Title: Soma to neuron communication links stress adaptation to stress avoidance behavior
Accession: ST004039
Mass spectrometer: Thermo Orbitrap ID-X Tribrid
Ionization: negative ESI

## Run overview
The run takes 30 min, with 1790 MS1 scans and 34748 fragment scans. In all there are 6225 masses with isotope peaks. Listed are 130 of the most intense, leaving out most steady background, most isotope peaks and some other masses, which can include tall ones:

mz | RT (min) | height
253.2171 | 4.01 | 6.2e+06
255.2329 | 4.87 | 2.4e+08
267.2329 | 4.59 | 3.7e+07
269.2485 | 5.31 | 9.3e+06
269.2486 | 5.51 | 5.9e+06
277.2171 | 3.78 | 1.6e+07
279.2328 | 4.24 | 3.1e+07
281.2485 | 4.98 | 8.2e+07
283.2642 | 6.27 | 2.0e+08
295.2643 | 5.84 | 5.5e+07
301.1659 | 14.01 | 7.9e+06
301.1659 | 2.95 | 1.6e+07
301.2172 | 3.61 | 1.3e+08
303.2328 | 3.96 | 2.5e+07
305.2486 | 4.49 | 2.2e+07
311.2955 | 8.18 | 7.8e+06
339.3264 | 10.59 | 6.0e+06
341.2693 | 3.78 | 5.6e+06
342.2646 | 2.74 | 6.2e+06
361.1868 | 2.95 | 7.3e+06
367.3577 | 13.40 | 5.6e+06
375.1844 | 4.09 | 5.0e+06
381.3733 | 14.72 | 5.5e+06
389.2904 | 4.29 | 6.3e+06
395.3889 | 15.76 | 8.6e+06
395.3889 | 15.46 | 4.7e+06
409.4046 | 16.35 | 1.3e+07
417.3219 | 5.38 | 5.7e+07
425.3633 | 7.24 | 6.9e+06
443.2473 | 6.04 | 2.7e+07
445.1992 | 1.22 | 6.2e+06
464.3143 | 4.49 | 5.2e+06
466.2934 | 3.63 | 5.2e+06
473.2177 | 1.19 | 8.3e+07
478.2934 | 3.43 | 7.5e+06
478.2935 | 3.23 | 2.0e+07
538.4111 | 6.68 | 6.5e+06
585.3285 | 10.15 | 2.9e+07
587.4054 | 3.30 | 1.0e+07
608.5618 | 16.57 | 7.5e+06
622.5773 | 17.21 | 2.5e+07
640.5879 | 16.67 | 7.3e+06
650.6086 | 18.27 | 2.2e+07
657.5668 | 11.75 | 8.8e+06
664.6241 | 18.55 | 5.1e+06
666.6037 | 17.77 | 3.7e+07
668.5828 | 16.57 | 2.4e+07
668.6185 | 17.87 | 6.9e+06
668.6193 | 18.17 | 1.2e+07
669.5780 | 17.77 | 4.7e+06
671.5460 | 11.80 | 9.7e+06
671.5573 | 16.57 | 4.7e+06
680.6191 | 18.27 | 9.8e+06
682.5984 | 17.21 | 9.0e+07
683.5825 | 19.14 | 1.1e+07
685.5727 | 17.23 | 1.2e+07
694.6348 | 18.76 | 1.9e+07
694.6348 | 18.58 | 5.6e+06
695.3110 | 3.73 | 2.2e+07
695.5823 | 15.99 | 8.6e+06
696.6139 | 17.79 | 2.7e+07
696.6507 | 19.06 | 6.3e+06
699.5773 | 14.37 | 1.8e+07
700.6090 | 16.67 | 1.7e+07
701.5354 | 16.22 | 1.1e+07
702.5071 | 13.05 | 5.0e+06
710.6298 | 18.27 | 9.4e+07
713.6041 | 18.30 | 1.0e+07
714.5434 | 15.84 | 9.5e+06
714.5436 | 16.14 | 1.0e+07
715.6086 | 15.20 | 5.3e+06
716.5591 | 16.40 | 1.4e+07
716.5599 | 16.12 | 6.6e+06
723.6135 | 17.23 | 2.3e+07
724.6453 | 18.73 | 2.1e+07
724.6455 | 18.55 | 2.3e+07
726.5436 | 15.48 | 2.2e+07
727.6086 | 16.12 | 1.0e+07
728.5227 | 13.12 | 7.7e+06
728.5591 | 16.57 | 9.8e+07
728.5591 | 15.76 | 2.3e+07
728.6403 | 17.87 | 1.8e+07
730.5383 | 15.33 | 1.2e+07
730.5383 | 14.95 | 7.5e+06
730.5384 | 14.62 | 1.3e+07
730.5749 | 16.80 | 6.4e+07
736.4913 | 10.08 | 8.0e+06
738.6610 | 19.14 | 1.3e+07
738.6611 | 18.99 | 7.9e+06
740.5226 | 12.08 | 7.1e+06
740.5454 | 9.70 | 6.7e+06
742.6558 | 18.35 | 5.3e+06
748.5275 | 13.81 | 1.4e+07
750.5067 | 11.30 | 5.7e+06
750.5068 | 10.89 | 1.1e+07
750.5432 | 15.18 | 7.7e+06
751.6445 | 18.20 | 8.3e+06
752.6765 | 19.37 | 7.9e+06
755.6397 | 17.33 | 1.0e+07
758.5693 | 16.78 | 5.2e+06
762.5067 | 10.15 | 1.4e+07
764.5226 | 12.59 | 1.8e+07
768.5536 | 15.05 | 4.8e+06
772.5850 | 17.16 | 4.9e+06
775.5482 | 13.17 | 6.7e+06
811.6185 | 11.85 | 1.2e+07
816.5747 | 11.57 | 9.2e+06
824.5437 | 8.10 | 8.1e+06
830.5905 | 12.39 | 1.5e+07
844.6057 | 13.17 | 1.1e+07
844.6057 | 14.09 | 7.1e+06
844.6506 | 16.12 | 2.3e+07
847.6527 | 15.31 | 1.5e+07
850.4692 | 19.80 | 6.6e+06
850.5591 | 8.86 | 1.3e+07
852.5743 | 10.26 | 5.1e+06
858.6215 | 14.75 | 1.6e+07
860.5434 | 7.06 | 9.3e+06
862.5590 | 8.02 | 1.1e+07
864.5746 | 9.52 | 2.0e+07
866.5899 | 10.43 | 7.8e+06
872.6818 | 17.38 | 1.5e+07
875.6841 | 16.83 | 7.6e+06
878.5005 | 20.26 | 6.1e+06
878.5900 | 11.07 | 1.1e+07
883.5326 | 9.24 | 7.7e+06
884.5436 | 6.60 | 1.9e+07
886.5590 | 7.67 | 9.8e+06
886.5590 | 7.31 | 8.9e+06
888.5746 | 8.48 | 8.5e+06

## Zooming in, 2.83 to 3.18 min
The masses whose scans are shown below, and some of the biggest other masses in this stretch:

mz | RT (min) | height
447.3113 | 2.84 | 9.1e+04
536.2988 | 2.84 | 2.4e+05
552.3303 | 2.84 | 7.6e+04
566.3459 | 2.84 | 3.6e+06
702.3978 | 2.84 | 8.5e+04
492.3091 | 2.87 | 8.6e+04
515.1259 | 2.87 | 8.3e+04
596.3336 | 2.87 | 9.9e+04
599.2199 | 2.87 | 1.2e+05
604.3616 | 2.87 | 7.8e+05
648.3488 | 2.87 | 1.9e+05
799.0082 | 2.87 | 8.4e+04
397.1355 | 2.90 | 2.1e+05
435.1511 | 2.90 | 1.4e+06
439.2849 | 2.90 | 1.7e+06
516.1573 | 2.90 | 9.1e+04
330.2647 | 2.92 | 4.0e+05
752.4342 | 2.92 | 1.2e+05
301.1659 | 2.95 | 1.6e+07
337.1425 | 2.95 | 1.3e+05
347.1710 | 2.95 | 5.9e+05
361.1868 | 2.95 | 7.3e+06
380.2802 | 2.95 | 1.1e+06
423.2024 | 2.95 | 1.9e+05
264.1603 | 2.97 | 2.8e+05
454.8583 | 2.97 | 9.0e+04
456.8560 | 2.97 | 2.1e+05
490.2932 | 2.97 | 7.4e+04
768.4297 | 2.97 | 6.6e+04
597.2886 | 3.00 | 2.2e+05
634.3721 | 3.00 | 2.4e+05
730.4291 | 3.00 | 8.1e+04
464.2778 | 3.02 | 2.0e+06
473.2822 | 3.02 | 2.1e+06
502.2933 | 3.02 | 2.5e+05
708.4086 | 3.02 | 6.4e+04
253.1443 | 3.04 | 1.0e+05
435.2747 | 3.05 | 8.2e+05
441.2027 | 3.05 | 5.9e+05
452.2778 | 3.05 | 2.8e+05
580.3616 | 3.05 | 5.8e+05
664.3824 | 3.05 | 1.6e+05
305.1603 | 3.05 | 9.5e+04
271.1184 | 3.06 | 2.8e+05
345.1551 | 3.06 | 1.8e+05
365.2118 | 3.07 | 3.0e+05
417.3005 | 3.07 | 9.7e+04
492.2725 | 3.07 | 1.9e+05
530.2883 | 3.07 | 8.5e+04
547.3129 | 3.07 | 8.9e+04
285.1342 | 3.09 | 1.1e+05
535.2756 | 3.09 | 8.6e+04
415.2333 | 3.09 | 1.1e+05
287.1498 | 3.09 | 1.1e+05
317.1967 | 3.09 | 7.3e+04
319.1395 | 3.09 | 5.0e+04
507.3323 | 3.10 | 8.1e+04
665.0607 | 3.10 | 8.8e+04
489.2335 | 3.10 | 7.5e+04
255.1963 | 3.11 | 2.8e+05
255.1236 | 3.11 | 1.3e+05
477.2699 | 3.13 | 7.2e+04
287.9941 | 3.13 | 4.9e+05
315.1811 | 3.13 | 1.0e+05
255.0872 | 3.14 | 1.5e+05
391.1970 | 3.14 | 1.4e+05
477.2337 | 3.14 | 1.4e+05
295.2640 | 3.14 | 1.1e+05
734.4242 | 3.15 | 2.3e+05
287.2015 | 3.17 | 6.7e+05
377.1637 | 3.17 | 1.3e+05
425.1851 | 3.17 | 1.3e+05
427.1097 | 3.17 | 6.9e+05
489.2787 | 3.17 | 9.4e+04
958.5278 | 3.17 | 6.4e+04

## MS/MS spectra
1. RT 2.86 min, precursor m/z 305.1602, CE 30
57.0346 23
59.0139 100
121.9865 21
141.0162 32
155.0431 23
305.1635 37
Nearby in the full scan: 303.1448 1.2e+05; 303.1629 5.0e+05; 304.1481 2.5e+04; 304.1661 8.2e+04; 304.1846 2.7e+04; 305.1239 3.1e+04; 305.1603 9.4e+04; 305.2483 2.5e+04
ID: Tentative composition C14H25O7-.
Peak assignments: 305.1635 C14H25O7- precursor; 59.0139 C2H3O2-; 57.0346 C3H5O-

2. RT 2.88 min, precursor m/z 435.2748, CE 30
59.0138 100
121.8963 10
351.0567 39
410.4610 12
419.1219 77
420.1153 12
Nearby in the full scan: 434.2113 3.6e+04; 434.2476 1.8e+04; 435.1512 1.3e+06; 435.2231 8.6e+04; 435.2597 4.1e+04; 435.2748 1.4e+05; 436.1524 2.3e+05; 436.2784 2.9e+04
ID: Tentative composition C25H39O6-. A better scan would help confirm this. The spectrum may be mixed.

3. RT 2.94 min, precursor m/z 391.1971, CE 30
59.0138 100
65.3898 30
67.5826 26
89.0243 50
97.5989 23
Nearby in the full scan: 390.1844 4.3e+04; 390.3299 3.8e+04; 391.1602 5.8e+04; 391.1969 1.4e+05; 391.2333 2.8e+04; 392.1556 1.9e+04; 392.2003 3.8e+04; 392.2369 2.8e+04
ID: Tentative composition C18H31O9-. This ion alone may not settle the call.
Peak assignments: 89.0243 C3H5O3-; 59.0138 C2H3O2-

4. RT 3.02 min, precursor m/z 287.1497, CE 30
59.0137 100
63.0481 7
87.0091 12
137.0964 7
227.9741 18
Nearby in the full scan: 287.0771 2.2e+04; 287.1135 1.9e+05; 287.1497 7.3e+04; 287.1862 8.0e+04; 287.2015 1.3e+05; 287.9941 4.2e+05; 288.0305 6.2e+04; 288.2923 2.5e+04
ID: Tentative composition C14H23O6-. The spectrum may be mixed.
Peak assignments: 137.0964 C9H13O-; 87.0091 C3H3O3-; 59.0137 C2H3O2-

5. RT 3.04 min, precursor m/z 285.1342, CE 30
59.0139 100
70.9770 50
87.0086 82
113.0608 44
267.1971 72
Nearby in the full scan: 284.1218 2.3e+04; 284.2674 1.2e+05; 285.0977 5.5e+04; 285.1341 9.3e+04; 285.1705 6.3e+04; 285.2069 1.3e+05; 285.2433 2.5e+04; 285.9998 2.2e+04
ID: Tentative composition C14H21O6-. The spectrum may be mixed.
Peak assignments: 113.0608 C6H9O2-; 87.0086 C3H3O3-; 59.0139 C2H3O2-

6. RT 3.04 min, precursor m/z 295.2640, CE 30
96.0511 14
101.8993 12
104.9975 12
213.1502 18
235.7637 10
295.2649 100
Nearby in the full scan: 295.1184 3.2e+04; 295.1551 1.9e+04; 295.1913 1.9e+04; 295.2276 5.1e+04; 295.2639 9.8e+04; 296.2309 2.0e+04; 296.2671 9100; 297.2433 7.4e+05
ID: The ion is C19H35O2-. A better scan would help confirm this. The spectrum may be mixed.

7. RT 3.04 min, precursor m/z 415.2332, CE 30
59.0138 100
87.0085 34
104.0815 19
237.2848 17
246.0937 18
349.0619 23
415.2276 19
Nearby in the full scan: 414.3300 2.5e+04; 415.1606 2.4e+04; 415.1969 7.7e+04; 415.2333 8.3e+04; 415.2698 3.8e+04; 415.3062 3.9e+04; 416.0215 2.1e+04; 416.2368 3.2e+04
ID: Tentative composition C21H35O8-. The spectrum may be mixed.
Peak assignments: 87.0085 C3H3O3-; 59.0138 C2H3O2-

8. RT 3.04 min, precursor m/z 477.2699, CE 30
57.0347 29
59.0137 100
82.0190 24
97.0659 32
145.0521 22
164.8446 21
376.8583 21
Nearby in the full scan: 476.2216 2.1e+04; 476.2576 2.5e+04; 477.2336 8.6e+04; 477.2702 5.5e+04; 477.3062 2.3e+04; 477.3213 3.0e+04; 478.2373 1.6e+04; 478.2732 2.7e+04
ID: Tentative composition C23H41O10-. A better scan would help confirm this. The spectrum may be mixed.
Peak assignments: 97.0659 C6H9O-; 59.0137 C2H3O2-; 57.0347 C3H5O-

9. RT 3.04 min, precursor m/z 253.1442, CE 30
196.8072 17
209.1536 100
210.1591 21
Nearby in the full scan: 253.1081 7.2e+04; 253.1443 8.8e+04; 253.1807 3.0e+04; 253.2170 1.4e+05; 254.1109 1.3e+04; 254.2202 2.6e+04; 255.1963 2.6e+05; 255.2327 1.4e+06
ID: Likely formula C14H22O4 ([M-H]-, ion C14H21O4-). The spectrum may be mixed.

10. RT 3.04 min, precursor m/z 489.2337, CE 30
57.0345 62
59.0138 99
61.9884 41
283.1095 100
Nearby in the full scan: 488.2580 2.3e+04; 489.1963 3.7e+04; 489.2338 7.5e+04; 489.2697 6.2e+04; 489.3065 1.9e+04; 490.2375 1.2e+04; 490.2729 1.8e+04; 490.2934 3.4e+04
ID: Tentative composition C23H37O11-. This ion alone may not settle the call. The spectrum may be mixed.
Peak assignments: 59.0138 C2H3O2-; 57.0345 C3H5O-

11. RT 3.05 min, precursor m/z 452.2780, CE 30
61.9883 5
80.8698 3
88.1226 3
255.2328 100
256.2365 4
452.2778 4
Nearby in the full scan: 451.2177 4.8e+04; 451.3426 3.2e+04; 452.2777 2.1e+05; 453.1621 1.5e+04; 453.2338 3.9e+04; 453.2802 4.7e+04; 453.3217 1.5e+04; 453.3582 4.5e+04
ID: Tentatively the lipid LPE 16:0 (C21H44NO7P, [M-H]-).
Peak assignments: 452.2778 C21H43NO7P- precursor; 255.2328 C16H31O2-

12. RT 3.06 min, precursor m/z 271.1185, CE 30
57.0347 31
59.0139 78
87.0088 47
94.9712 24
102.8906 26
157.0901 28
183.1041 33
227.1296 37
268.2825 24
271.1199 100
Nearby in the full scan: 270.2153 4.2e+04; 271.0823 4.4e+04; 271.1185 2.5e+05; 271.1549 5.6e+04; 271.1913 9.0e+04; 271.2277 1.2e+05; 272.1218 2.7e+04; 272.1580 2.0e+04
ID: The ion is C13H19O6-.
Peak assignments: 271.1199 C13H19O6- precursor; 227.1296 C12H19O4- (CO2 lost); 87.0088 C3H3O3-; 59.0139 C2H3O2-; 57.0347 C3H5O-

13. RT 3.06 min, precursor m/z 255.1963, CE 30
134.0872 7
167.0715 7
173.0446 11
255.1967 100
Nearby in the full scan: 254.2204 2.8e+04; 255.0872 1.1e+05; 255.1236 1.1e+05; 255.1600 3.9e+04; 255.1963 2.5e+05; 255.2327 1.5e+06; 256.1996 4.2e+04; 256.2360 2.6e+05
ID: Tentative composition C15H27O3-. A better scan would help confirm this. The spectrum may be mixed.

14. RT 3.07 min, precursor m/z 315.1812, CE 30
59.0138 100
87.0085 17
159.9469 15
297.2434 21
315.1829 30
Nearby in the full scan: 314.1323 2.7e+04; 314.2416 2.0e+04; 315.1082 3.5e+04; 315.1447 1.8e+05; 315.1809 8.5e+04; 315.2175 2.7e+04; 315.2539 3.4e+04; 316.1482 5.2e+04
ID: Tentative composition C16H27O6-. The spectrum may be mixed.
Peak assignments: 315.1829 C16H27O6- precursor; 87.0085 C3H3O3-; 59.0138 C2H3O2-

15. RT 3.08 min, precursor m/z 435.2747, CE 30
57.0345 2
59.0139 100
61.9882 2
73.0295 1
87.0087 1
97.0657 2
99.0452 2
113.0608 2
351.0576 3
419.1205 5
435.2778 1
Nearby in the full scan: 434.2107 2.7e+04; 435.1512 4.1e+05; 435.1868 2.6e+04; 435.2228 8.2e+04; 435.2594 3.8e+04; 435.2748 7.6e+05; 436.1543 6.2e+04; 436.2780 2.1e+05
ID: The ion is C25H39O6-. A better scan would help confirm this.
Peak assignments: 435.2778 C25H39O6- precursor; 59.0139 C2H3O2-

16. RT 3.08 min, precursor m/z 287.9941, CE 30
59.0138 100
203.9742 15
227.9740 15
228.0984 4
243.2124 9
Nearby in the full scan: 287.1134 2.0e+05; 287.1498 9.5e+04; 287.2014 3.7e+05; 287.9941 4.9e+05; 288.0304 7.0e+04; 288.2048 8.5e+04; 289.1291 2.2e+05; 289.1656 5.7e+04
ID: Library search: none. Tentative formulas, best first: C6H11NO8PS-, score 0.46. The spectrum may be mixed.

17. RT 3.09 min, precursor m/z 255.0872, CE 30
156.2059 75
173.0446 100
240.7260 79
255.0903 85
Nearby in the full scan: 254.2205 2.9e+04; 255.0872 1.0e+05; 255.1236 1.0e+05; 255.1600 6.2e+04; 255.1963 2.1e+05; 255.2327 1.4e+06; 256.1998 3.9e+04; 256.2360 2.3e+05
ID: The ion is C12H15O6-. A better scan would help confirm this. The spectrum may be mixed.

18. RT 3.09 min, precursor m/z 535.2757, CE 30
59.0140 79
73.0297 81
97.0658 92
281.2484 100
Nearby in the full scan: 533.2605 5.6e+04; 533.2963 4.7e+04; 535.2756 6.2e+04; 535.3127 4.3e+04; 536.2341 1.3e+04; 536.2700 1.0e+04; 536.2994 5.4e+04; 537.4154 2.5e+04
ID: Tentative composition C25H43O12-. This ion alone may not settle the call.
Peak assignments: 281.2484 C18H33O2-; 97.0658 C6H9O-; 73.0297 C3H5O2-; 59.0140 C2H3O2-

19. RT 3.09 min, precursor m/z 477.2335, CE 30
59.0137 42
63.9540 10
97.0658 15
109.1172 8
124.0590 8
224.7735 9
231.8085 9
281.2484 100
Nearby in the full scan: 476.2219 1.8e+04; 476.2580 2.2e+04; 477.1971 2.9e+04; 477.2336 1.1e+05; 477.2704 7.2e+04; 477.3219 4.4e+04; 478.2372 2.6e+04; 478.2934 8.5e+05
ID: Tentative composition C22H37O11-. A better scan would help confirm this. The spectrum may be mixed.
Peak assignments: 281.2484 C18H33O2-; 97.0658 C6H9O-; 59.0137 C2H3O2-

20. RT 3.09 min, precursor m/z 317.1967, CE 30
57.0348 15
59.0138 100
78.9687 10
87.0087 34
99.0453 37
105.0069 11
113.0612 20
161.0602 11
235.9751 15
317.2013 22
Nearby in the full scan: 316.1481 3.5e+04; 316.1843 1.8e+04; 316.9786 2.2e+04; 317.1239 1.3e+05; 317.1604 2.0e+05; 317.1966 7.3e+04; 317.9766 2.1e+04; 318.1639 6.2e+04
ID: The ion is C16H29O6-.
Peak assignments: 161.0602 C10H9O2-; 113.0612 C6H9O2-; 99.0453 C5H7O2-; 87.0087 C3H3O3-; 59.0138 C2H3O2-; 57.0348 C3H5O-

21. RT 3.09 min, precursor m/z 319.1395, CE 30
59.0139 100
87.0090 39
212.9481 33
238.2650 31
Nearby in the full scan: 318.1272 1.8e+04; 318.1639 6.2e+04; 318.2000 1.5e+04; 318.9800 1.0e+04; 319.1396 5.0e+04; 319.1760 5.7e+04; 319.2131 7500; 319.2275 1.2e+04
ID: The ion is C14H23O8-.
Peak assignments: 87.0090 C3H3O3-; 59.0139 C2H3O2-

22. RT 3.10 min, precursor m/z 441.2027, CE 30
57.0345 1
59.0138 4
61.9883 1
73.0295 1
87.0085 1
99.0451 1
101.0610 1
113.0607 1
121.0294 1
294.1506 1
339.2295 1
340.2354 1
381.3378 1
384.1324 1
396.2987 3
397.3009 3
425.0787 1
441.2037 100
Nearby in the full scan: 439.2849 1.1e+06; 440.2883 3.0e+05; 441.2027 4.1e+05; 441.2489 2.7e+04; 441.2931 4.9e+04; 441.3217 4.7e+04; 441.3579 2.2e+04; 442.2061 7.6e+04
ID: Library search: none. No confident formula.

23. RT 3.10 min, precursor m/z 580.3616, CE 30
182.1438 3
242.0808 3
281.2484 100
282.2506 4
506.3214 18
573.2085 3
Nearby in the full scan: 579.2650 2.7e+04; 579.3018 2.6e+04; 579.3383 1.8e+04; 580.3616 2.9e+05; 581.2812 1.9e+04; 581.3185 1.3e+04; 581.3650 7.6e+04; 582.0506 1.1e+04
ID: Tentatively the lipid LPC 18:1 (C26H52NO7P, [M+CH3COO]-).
Peak assignments: 281.2484 C18H33O2-

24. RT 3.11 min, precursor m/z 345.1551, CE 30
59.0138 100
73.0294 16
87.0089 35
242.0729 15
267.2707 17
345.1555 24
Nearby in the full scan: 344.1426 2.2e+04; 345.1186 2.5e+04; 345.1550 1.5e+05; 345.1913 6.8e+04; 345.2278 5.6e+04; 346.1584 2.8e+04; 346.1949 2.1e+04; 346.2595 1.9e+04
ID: Tentative composition C16H25O8-. The spectrum may be mixed.
Peak assignments: 345.1555 C16H25O8- precursor; 87.0089 C3H3O3-; 73.0294 C3H5O2-; 59.0138 C2H3O2-

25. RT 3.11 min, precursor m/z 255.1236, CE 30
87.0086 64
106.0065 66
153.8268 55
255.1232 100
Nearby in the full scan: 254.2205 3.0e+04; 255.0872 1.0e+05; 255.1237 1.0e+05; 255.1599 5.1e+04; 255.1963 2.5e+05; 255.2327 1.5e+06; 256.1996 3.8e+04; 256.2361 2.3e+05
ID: The ion is C13H19O5-. A better scan would help confirm this. The spectrum may be mixed.
Peak assignments: 255.1232 C13H19O5- precursor; 87.0086 C3H3O3-

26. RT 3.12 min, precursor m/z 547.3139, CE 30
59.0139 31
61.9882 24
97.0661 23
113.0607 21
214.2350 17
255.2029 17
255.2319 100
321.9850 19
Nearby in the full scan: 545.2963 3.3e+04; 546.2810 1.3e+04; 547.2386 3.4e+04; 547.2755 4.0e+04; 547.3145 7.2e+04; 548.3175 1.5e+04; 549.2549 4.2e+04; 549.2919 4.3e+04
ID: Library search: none. No confident formula. The spectrum may be mixed.

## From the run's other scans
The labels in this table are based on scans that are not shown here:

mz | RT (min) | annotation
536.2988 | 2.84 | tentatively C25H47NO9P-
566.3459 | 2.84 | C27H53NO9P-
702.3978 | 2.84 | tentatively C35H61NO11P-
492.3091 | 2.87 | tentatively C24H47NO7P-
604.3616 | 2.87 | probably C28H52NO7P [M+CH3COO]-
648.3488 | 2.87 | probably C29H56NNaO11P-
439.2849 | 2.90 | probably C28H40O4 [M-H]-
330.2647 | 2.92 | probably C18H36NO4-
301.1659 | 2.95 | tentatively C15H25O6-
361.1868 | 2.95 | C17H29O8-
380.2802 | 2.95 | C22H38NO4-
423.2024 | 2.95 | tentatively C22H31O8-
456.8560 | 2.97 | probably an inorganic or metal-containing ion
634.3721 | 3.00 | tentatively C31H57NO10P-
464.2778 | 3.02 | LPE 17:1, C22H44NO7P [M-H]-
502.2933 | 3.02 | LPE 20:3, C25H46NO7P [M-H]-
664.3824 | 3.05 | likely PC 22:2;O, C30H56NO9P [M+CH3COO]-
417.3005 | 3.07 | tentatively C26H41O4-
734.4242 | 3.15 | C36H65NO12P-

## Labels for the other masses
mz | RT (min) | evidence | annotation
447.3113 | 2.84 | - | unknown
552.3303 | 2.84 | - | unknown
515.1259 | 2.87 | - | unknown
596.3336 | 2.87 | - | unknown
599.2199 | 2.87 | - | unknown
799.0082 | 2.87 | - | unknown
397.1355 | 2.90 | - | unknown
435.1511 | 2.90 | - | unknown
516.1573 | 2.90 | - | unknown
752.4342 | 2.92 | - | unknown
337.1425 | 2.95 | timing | probably [M+Cl]- of the molecule that gives 301.1659 (tentatively C15H26O6)
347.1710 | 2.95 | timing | probably [M+HCOO]- of the molecule that gives 301.1659 (tentatively C15H26O6)
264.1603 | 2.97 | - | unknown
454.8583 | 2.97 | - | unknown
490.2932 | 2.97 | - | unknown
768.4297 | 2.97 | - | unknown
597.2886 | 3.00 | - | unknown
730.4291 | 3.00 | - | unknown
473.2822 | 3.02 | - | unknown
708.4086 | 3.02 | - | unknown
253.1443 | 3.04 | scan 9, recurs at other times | probably C14H22O4 [M-H]- (the spectrum may be mixed) (perhaps background, or a peak's tail)
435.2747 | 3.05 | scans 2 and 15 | tentatively C25H39O6- (the spectrum may be mixed)
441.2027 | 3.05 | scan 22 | unknown
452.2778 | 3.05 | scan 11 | tentatively LPE 16:0, C21H44NO7P [M-H]-
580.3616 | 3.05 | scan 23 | tentatively LPC 18:1, C26H52NO7P [M+CH3COO]-
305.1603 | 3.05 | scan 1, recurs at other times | tentatively C14H25O7- (perhaps background, or a peak's tail)
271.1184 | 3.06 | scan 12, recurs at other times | C13H19O6- (perhaps background, or a peak's tail)
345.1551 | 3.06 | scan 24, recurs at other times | tentatively C16H25O8- (the spectrum may be mixed) (perhaps background, or a peak's tail)
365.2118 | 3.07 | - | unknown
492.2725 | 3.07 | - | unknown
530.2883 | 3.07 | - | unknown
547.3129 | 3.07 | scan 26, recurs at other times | unknown (perhaps background, or a peak's tail)
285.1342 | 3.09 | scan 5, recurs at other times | tentatively C14H21O6- (the spectrum may be mixed) (perhaps background, or a peak's tail)
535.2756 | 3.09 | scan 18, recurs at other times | tentatively C25H43O12- (perhaps background, or a peak's tail)
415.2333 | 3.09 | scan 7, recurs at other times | tentatively C21H35O8- (the spectrum may be mixed) (perhaps background, or a peak's tail)
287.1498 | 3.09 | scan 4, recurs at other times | tentatively C14H23O6- (the spectrum may be mixed) (perhaps background, or a peak's tail)
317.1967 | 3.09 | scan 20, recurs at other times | C16H29O6- (perhaps background, or a peak's tail)
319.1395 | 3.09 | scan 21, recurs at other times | C14H23O8- (perhaps background, or a peak's tail)
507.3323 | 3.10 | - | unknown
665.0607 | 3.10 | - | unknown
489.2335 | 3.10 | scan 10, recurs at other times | tentatively C23H37O11- (the spectrum may be mixed) (perhaps background, or a peak's tail)
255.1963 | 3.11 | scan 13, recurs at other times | tentatively C15H27O3- (the spectrum may be mixed) (perhaps background, or a peak's tail)
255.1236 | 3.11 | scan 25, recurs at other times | probably C13H19O5- (the spectrum may be mixed) (perhaps background, or a peak's tail)
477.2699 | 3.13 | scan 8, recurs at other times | tentatively C23H41O10- (the spectrum may be mixed) (perhaps background, or a peak's tail)
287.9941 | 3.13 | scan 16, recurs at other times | unknown (perhaps background, or a peak's tail)
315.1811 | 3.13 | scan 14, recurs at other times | tentatively C16H27O6- (the spectrum may be mixed) (perhaps background, or a peak's tail)
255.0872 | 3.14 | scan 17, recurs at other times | probably C12H15O6- (the spectrum may be mixed) (perhaps background, or a peak's tail)
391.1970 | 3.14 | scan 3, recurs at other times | tentatively C18H31O9- (perhaps background, or a peak's tail)
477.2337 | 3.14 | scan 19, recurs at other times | tentatively C22H37O11- (the spectrum may be mixed) (perhaps background, or a peak's tail)
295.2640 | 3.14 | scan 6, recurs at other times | probably C19H35O2- (the spectrum may be mixed) (perhaps background, or a peak's tail)
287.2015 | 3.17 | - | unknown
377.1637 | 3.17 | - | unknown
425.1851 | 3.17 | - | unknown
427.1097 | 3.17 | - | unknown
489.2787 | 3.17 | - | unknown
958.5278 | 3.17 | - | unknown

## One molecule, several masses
- At 2.95 min, 3 masses probably come from one molecule, C15H26O6: 301.1659 [M-H]-, 347.1710 [M+HCOO]- and 337.1425 [M+Cl]-.